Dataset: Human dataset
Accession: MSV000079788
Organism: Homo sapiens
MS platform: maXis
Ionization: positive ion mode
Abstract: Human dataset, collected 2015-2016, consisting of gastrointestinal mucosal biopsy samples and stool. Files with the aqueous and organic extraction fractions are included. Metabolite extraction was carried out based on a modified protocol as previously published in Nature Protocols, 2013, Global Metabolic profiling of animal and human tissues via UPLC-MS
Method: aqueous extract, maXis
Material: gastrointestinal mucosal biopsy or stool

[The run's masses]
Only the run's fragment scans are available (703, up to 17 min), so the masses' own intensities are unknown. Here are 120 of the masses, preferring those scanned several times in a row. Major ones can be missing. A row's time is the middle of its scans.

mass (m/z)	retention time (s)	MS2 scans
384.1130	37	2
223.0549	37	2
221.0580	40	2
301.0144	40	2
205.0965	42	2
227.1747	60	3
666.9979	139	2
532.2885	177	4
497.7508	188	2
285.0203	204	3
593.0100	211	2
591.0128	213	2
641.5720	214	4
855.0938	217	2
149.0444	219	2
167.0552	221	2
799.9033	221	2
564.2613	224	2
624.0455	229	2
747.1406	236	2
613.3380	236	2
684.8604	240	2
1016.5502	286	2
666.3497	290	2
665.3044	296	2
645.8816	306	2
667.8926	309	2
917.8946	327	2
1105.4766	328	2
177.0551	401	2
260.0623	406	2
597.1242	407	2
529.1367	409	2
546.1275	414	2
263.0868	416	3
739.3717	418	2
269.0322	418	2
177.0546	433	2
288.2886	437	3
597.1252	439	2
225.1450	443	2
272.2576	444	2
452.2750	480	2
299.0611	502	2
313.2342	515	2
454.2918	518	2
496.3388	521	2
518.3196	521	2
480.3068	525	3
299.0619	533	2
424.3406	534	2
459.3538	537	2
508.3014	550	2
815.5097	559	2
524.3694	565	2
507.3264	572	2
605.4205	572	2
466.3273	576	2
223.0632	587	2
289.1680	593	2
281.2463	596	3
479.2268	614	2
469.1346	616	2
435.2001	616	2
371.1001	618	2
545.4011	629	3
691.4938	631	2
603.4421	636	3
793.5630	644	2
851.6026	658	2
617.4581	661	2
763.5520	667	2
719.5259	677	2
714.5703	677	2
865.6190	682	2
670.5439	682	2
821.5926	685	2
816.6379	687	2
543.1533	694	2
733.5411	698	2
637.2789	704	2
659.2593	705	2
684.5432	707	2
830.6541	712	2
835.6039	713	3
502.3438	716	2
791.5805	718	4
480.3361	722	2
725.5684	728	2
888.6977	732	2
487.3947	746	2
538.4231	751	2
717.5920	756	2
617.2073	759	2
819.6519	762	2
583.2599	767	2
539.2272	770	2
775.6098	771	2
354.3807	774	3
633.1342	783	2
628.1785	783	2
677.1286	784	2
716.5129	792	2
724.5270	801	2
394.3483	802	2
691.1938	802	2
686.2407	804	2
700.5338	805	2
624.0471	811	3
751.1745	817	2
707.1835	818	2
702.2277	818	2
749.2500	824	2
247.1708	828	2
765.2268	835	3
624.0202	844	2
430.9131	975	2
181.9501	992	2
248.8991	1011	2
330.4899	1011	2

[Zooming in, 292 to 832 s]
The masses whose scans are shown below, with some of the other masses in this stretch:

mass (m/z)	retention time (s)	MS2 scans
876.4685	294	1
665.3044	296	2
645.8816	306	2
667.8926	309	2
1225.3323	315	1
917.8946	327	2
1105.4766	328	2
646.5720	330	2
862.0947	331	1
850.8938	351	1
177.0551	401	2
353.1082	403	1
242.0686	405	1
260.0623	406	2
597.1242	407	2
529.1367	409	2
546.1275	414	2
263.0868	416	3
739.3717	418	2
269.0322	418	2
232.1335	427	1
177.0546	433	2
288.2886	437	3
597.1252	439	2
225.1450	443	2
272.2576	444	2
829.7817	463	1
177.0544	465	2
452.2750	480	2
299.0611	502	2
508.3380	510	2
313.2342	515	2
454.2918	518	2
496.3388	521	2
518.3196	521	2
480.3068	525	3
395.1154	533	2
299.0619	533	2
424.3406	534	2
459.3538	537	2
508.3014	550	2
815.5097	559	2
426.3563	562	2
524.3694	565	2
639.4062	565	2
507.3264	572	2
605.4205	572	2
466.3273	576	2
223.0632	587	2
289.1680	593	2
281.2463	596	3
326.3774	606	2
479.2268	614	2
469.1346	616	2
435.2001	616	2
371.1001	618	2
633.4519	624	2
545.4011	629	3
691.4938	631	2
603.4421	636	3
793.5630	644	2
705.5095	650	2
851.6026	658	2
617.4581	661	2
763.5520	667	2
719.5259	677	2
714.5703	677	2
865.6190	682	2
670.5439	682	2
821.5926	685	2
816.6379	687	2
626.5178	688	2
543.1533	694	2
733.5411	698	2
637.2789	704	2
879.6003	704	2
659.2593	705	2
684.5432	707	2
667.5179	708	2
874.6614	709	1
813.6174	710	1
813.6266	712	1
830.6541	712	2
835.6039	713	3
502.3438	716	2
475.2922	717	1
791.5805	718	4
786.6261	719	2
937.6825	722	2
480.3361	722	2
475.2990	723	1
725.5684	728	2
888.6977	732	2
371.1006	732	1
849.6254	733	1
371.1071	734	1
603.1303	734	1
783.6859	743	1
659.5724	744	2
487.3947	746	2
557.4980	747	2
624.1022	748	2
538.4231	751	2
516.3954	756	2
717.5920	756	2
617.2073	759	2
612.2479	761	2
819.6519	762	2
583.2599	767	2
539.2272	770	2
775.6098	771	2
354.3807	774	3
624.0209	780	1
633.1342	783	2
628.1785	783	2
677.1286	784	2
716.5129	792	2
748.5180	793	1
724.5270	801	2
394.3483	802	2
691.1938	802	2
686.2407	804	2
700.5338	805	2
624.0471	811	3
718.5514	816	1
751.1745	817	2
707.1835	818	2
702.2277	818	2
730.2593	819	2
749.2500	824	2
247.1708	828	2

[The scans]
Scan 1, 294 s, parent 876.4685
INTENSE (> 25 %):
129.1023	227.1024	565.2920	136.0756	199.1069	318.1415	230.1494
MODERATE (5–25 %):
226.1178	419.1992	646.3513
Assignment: No confident match or formula.

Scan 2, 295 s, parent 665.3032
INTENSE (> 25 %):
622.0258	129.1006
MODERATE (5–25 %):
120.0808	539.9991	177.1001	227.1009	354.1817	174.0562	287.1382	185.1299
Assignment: Small ions: 120.0808 C8H10N+. Commonly read as 120.0808 (phenylalanine immonium), though other structures fit.

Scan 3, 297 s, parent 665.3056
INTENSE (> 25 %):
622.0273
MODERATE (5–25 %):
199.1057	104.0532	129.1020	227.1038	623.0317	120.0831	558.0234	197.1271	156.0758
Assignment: Tentative composition C35H43N4O9+. What was isolated is the M+2 isotope of that ion.

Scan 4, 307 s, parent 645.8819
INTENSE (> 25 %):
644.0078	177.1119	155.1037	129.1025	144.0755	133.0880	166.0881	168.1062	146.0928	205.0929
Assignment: Small ions: 144.0755 C5H10N3O2+.

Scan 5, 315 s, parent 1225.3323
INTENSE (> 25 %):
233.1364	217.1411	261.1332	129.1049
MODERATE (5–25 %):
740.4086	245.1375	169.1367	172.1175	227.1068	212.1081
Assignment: Small ions: 172.1175 C6H14N5O+.

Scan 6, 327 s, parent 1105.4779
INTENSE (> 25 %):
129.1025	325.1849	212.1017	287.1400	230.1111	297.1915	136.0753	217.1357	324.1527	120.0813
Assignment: Small ions: 120.0813 C8H10N+. Commonly read as 120.0813 (phenylalanine immonium), though other structures fit.

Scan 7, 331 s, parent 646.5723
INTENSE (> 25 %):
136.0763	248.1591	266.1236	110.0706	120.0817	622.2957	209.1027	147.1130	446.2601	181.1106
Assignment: Small ions: 136.0763 C8H10NO+, 120.0817 C8H10N+. Commonly read as 136.0763 (tyrosine immonium), 120.0817 (phenylalanine immonium), though other structures fit.

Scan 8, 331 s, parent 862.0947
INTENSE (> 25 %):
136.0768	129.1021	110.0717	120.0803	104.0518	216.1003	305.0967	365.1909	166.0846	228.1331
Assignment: Small ions: 120.0803 C8H10N+. Commonly read as 120.0803 (phenylalanine immonium), though other structures fit.

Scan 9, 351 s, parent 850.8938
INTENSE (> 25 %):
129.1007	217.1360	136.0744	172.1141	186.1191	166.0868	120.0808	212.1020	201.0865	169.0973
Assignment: Small ions: 120.0808 C8H10N+. Commonly read as 120.0808 (phenylalanine immonium), though other structures fit.

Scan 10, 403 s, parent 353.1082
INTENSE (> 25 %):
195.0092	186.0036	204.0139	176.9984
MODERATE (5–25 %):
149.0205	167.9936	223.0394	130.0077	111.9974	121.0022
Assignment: Tentative formulas, best first: C9H22N4NaO7S+ 0.10.

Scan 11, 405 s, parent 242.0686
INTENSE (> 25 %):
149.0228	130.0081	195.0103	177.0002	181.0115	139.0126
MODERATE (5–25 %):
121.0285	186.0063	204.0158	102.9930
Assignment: Precursor loses C4H8 to 186.0063.

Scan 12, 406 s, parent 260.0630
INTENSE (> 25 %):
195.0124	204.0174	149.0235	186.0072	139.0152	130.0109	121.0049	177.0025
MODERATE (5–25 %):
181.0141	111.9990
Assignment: Tentative formulas, best first: C8H16NNaO5P+ 0.08.

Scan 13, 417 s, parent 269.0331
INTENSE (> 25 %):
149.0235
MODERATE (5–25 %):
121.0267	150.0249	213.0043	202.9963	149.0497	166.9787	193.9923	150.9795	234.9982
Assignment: Tentative formulas, best first: C9H9N4O4S+ 0.24.

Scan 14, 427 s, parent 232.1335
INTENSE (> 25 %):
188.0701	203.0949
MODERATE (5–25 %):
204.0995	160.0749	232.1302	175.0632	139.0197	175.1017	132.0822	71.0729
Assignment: Tentatively 7-Diethylamino-4-methylcoumarin, CCN(CC)c1ccc2c(C)cc(=O)oc2c1 or a related isomer (C14H17NO2, [M+H]+). Confidence 0.58.
Peak formulas, by exact mass:
- 232.1302: C14H18NO2+ precursor
- 188.0701: C11H10NO2+ (C3H8 lost)
- 160.0749: C10H10NO+ (C4H8O lost)
Ranked candidates for C14H17NO2 [M+H]+:
- 0.38 7-Diethylamino-4-methylcoumarin, CCN(CC)c1ccc2c(C)cc(=O)oc2c1
- 0.62 not listed

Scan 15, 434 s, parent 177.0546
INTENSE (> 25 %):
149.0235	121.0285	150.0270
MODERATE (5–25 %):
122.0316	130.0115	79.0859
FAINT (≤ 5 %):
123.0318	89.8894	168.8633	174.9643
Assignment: Tentatively Monoethyl phthalate, CCOC(=O)c1ccccc1C(=O)O (C10H10O4, [M+H-H2O]+). Confidence 0.56. Class: Benzene and substituted derivatives. This scan alone may not settle the call.
Peak formulas, by exact mass:
- 149.0235: C8H5O3+ (C2H4 lost)
- 121.0285: C7H5O2+ (C3H4O lost)
Ranked candidates for C10H10O4 [M+H-H2O]+:
- 0.56 Monoethyl phthalate, CCOC(=O)c1ccccc1C(=O)O
- 0.44 not listed

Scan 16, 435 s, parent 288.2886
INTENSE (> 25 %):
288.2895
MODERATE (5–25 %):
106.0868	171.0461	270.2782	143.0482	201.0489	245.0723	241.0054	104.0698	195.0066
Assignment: Tentative composition C17H38NO2+.

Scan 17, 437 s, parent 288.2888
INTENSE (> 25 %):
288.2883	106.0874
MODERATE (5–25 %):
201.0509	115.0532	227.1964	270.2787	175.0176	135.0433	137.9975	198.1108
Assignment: Tentative composition C17H38NO2+.

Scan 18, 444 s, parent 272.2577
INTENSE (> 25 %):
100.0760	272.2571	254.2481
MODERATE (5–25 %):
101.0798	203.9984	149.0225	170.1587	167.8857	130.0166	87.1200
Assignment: Ion C16H34NO2+, likely [M+H]+ of C16H33NO2; structure open. Confidence 0.80.
Peak formulas, by exact mass:
- 272.2571: C16H34NO2+ precursor
- 254.2481: C16H32NO+ (H2O lost)
- 100.0760: C5H10NO+ (C11H24O lost)

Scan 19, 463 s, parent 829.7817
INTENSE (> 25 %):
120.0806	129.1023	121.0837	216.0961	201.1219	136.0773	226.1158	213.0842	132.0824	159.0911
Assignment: Small ions: 120.0806 C8H10N+. Commonly read as 120.0806 (phenylalanine immonium), though other structures fit.

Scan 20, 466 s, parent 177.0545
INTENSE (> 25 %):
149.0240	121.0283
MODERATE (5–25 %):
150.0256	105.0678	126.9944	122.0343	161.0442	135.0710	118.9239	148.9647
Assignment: Tentatively Monoethyl phthalate, CCOC(=O)c1ccccc1C(=O)O (C10H10O4, [M+H-H2O]+). This scan alone may not settle the call. Confidence 0.56.
Peak formulas, by exact mass:
- 149.0240: C8H5O3+ (C2H4 lost)
- 121.0283: C7H5O2+ (C3H4O lost)
Ranked candidates for C10H10O4 [M+H-H2O]+:
- 0.56 Monoethyl phthalate, CCOC(=O)c1ccccc1C(=O)O
- 0.44 not listed

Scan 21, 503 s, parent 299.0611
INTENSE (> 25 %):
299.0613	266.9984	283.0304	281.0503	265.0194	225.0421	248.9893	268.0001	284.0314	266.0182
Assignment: Precursor loses H2O to 281.0503.

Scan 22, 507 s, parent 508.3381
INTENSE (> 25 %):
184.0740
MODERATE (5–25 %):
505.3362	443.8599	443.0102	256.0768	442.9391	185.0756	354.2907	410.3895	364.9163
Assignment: Tentative composition C25H51NO7P+. Confidence 0.56.

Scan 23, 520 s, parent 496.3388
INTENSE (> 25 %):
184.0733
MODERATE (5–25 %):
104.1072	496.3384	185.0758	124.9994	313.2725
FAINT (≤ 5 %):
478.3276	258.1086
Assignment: Lipid: LPC 16:0 (C24H50NO7P, [M+H]+).
Peak formulas, by exact mass:
- 496.3384: C24H51NO7P+ precursor
- 478.3276: C24H49NO6P+ (H2O lost)
- 313.2725: C19H37O3+ (C5H14NO4P lost)
- 184.0733: C5H15NO4P+
- 124.9994: C2H6O4P+
- 104.1072: C5H14NO+

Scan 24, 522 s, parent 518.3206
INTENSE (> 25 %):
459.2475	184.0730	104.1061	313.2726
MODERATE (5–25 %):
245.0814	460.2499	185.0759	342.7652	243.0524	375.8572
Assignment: Elutes with scan 23, and the two masses fit one molecule, C24H50NO7P, as [M+H]+ there and [M+Na]+ here. Likely the lipid LPC 16:0 (C24H50NO7P, [M+Na]+). Confidence 0.88.
Peak formulas, by exact mass:
- 459.2475: C21H41NaO7P+ (C3H9N lost)
- 313.2726: C19H37O3+
- 104.1061: C5H14NO+

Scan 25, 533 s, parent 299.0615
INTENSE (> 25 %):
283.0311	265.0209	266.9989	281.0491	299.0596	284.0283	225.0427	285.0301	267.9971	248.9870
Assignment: Precursor loses H2O to 281.0491.

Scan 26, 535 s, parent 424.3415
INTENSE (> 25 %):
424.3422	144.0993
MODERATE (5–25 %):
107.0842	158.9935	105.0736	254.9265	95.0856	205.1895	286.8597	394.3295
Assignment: Tentative composition C25H46NO4+. Much of the strong signal is not assigned to this ion.

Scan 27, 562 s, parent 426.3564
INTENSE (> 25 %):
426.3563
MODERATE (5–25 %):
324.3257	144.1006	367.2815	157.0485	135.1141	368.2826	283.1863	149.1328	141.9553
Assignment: Tentative composition C25H48NO4+.

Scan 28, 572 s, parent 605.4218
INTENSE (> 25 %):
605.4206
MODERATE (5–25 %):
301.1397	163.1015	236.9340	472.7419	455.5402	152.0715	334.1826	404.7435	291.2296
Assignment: Tentative composition C30H62NaO10+. This scan alone may not settle the call.

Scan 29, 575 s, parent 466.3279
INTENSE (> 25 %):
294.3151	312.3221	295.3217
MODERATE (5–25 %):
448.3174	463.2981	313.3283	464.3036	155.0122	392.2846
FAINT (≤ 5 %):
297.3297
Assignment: A weak lead: LPE O-18:1, C23H48NO6P, [M+H]+. This scan alone may not settle the call. Confidence 0.54.
Peak formulas, by exact mass:
- 448.3174: C23H47NO5P+ (H2O lost)
- 294.3151: C20H40N+ (C3H9O6P lost)

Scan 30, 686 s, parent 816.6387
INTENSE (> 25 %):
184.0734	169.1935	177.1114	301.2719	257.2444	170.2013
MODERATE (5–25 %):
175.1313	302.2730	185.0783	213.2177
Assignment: A weak lead: PC 38:1, C46H90NO8P, [M+H]+. This scan alone may not settle the call. Confidence 0.51.
Peak formulas, by exact mass:
- 301.2719: C18H37O3+
- 184.0734: C5H15NO4P+
- 175.1313: C9H19O3+
- 169.1935: C12H25+

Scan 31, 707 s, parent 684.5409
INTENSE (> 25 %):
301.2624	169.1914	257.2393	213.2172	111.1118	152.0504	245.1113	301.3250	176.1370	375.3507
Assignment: Unassigned.

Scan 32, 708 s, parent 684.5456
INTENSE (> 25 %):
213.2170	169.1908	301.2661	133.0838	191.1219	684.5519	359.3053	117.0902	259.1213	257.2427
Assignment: No confident match or formula.

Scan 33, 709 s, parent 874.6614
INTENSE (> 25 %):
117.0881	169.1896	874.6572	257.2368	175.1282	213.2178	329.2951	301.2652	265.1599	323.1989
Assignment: No confident match or formula.

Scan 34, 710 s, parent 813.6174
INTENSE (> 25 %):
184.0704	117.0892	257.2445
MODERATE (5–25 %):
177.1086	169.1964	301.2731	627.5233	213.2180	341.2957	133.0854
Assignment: Tentative composition C45H86N2O8P+. This scan alone may not settle the call.

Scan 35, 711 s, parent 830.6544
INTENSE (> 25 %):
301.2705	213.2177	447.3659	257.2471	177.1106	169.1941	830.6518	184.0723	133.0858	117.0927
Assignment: Tentative composition C47H93NO8P+. The call may need more than this one scan.

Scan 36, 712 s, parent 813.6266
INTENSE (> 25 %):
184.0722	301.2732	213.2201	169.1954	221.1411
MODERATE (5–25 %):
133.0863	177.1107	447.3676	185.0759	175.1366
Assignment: Small ions: 169.1954 C12H25+.

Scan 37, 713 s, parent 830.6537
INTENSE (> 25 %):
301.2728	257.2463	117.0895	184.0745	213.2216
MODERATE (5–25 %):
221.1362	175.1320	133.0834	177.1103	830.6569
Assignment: Not annotated.

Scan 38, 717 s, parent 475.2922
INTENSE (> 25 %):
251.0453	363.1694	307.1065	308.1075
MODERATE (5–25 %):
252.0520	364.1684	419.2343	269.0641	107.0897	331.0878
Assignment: Tentative composition C28H44O4P+. This scan alone may not settle the call. Confidence 0.63.
Peak formulas, by exact mass:
- 419.2343: C24H36O4P+ (C4H8 lost)
- 363.1694: C20H28O4P+ (C8H16 lost)
- 307.1065: C16H20O4P+ (C12H24 lost)
- 251.0453: C12H12O4P+
Ranked candidates for C28H43O4P [M+H]+:
- 0.16 CC(C)(C)CC(C)(C)c1ccc(OP(=O)(O)Oc2ccc(C(C)(C)CC(C)(C)C)cc2)cc1
- 0.05 bis(2,4-ditert-butylphenyl) hydrogen phosphate, CC(C)(C)c1ccc(OP(=O)(O)Oc2ccc(C(C)(C)C)cc2C(C)(C)C)c(C(C)(C)C)c1
- 0.04 bis(4-tert-butylphenyl) 2-ethylhexyl phosphate, CCCCC(CC)COP(=O)(Oc1ccc(C(C)(C)C)cc1)Oc1ccc(C(C)(C)C)cc1
- 0.03 bis(4-octylphenyl) hydrogen phosphate, CCCCCCCCc1ccc(OP(=O)(O)Oc2ccc(CCCCCCCC)cc2)cc1
- 0.72 not listed

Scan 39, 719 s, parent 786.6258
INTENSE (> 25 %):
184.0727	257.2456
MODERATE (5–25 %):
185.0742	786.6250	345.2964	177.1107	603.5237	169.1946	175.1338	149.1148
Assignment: Small ions: 169.1946 C12H25+.

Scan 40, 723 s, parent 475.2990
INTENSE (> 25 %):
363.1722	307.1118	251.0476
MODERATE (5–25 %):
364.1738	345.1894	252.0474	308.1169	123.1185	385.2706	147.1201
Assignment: Tentative composition C28H44O4P+. This scan alone may not settle the call.

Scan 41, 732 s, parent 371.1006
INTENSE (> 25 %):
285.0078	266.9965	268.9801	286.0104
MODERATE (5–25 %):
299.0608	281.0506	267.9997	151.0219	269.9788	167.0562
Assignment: Unknown.

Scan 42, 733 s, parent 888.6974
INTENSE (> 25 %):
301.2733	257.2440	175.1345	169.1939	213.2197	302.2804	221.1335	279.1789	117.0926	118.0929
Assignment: Small ions: 169.1939 C12H25+.

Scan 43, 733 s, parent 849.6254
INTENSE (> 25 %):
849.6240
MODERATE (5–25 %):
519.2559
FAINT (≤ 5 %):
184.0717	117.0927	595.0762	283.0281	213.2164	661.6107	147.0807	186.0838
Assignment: Tentative composition C45H90N2O10P+. This ion alone may not settle the call.

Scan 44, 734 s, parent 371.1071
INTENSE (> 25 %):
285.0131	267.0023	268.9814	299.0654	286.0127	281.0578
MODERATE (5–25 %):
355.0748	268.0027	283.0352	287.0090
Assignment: Reads as siloxane background ion. Confidence 0.95.

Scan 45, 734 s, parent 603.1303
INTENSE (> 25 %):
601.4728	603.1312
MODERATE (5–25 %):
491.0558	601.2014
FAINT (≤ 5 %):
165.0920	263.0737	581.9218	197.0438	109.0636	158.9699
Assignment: Tentative composition C26H28NaO15+.

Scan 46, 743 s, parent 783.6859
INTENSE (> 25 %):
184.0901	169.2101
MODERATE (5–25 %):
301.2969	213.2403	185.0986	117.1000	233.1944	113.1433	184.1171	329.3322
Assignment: Tentative composition C51H91O5+.

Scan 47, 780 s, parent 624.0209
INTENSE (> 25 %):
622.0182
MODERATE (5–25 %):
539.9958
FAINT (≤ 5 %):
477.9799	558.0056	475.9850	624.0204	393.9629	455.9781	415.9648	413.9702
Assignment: Reads as inorganic or metal-containing ion. This scan alone may not settle the call. Confidence 0.78.

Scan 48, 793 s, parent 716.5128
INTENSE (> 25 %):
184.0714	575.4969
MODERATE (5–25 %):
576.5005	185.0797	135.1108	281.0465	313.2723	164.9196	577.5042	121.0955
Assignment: Precursor loses C2H8NO4P to 575.4969. Small ions: 121.0955 C4H13N2O2+.

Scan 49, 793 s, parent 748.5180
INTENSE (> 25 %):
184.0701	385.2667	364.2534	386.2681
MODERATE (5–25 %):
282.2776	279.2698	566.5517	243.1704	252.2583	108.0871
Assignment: Not annotated.

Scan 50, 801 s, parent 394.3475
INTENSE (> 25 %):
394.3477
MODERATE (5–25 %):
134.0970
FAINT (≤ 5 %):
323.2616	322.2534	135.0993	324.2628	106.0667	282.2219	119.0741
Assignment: Tentatively DODPA, CC(C)(C)CC(C)(C)c1ccc(Nc2ccc(C(C)(C)CC(C)(C)C)cc2)cc1 (C28H43N, [M+H]+). Confidence 0.57.
Peak formulas, by exact mass:
- 394.3477: C28H44N+ precursor
- 322.2534: C23H32N+ (C5H12 lost)
- 282.2219: C20H28N+ (C8H16 lost)
- 134.0970: C9H12N+
Ranked candidates for C28H43N [M+H]+:
- 0.57 DODPA, CC(C)(C)CC(C)(C)c1ccc(Nc2ccc(C(C)(C)CC(C)(C)C)cc2)cc1
- 0.12 CCCCCC(C)(C)c1ccc(Nc2ccc(C(C)(C)CCCCC)cc2)cc1
- 0.04 CCC(C)(C)C(C)(C)c1ccc(Nc2ccc(C(C)(C)C(C)(C)CC)cc2)cc1
- 0.27 not listed

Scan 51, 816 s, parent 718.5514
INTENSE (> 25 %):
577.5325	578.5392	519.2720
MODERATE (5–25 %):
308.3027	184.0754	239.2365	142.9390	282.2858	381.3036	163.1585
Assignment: Precursor loses C2H8NO4P to 577.5325.

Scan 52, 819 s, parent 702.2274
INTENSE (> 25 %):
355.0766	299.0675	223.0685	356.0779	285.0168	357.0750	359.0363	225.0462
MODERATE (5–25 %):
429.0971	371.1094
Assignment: Reads as siloxane background ion. Confidence 0.95.

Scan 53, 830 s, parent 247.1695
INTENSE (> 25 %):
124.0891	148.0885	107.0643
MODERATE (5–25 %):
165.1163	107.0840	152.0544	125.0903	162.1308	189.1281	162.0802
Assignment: Tentative composition C16H23O2+. Confidence 0.76.
Peak formulas, by exact mass:
- 189.1281: C13H17O+ (C3H6O lost)
- 107.0840: C8H11+ (C8H12O2 lost)

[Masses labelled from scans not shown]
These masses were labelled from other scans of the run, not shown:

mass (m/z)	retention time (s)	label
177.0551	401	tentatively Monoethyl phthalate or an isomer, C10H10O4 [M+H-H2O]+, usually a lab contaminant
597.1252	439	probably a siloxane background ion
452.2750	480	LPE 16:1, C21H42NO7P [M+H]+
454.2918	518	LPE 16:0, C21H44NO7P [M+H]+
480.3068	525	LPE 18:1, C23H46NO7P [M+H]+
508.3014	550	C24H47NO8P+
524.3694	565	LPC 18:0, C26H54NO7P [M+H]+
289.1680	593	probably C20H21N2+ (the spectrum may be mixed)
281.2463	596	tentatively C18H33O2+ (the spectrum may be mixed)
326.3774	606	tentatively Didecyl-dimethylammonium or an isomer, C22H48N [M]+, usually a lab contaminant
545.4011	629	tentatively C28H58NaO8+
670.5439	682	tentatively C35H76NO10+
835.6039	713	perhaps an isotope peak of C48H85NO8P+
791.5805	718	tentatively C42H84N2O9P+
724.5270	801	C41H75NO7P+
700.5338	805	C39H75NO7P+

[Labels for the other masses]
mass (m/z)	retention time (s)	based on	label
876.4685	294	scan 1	unlabelled
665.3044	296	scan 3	perhaps an isotope peak of C35H43N4O9+
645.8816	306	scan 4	unlabelled
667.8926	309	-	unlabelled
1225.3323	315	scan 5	unlabelled
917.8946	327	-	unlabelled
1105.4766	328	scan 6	unlabelled
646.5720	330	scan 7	unlabelled
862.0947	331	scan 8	unlabelled
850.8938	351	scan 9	unlabelled
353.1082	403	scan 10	unlabelled
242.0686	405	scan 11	unlabelled
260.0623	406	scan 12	unlabelled
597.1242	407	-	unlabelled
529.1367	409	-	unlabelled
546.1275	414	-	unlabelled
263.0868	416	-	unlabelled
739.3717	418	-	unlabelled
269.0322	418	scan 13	unlabelled
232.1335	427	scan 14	tentatively 7-Diethylamino-4-methylcoumarin or an isomer, C14H17NO2 [M+H]+, usually a lab contaminant
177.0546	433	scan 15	tentatively Monoethyl phthalate, C10H10O4 [M+H-H2O]+, usually a lab contaminant
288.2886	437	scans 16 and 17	tentatively C17H38NO2+
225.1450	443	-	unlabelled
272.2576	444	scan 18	probably C16H33NO2 [M+H]+
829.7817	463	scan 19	unlabelled
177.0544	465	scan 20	tentatively Monoethyl phthalate, C10H10O4 [M+H-H2O]+, usually a lab contaminant
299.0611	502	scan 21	unlabelled
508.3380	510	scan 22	tentatively C25H51NO7P+
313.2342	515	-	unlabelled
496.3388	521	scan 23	LPC 16:0, C24H50NO7P [M+H]+
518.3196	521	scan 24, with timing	probably [M+Na]+ of the molecule that gives 496.3388 (LPC 16:0)
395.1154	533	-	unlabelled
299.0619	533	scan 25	unlabelled
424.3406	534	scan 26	tentatively C25H46NO4+ (the spectrum may be mixed)
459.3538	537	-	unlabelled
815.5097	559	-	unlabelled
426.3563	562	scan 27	tentatively C25H48NO4+
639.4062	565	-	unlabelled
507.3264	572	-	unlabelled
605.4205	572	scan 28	tentatively C30H62NaO10+, in a PEG-type series, so probably a contaminant
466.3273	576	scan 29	tentatively LPE O-18:1, C23H48NO6P [M+H]+
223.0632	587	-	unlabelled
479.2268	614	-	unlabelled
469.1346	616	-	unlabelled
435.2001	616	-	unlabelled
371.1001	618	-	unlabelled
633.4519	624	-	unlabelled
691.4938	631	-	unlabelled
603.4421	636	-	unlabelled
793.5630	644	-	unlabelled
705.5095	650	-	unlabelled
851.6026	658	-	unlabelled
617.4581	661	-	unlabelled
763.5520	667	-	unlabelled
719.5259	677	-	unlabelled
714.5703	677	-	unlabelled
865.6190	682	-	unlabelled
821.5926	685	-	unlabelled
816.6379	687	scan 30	tentatively PC 38:1, C46H90NO8P [M+H]+
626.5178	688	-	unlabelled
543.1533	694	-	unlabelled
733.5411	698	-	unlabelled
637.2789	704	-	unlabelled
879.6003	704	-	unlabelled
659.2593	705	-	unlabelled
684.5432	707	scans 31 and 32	unlabelled
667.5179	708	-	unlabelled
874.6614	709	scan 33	unlabelled
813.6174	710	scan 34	tentatively C45H86N2O8P+
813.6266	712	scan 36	unlabelled
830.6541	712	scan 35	tentatively C47H93NO8P+
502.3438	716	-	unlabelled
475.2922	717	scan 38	tentatively C28H44O4P+
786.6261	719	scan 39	unlabelled
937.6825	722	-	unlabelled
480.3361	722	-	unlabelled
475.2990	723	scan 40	tentatively C28H44O4P+
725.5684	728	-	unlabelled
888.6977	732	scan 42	unlabelled
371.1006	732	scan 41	unlabelled
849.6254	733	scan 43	tentatively C45H90N2O10P+
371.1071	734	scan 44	probably a siloxane background ion
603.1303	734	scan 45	tentatively C26H28NaO15+
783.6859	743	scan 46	tentatively C51H91O5+
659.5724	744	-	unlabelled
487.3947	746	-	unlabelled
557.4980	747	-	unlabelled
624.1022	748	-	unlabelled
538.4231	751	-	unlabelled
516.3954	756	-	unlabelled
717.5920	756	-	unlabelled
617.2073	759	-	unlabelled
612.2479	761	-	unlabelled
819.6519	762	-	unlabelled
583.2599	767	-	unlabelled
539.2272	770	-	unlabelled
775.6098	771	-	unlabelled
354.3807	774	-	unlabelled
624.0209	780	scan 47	probably an inorganic or metal-containing ion
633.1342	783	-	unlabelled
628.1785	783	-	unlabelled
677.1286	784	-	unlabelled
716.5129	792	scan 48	unlabelled
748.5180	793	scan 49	unlabelled
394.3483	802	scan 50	tentatively DODPA, C28H43N [M+H]+, usually a lab contaminant
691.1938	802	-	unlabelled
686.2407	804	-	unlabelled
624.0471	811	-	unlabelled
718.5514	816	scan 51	unlabelled
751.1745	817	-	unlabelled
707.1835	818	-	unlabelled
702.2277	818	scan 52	probably a siloxane background ion
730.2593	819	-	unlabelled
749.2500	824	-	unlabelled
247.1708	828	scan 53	tentatively C16H23O2+

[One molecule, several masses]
- At 521 s, 2 masses probably come from one molecule, LPC 16:0 (C24H50NO7P): 496.3388 [M+H]+ and 518.3196 [M+Na]+.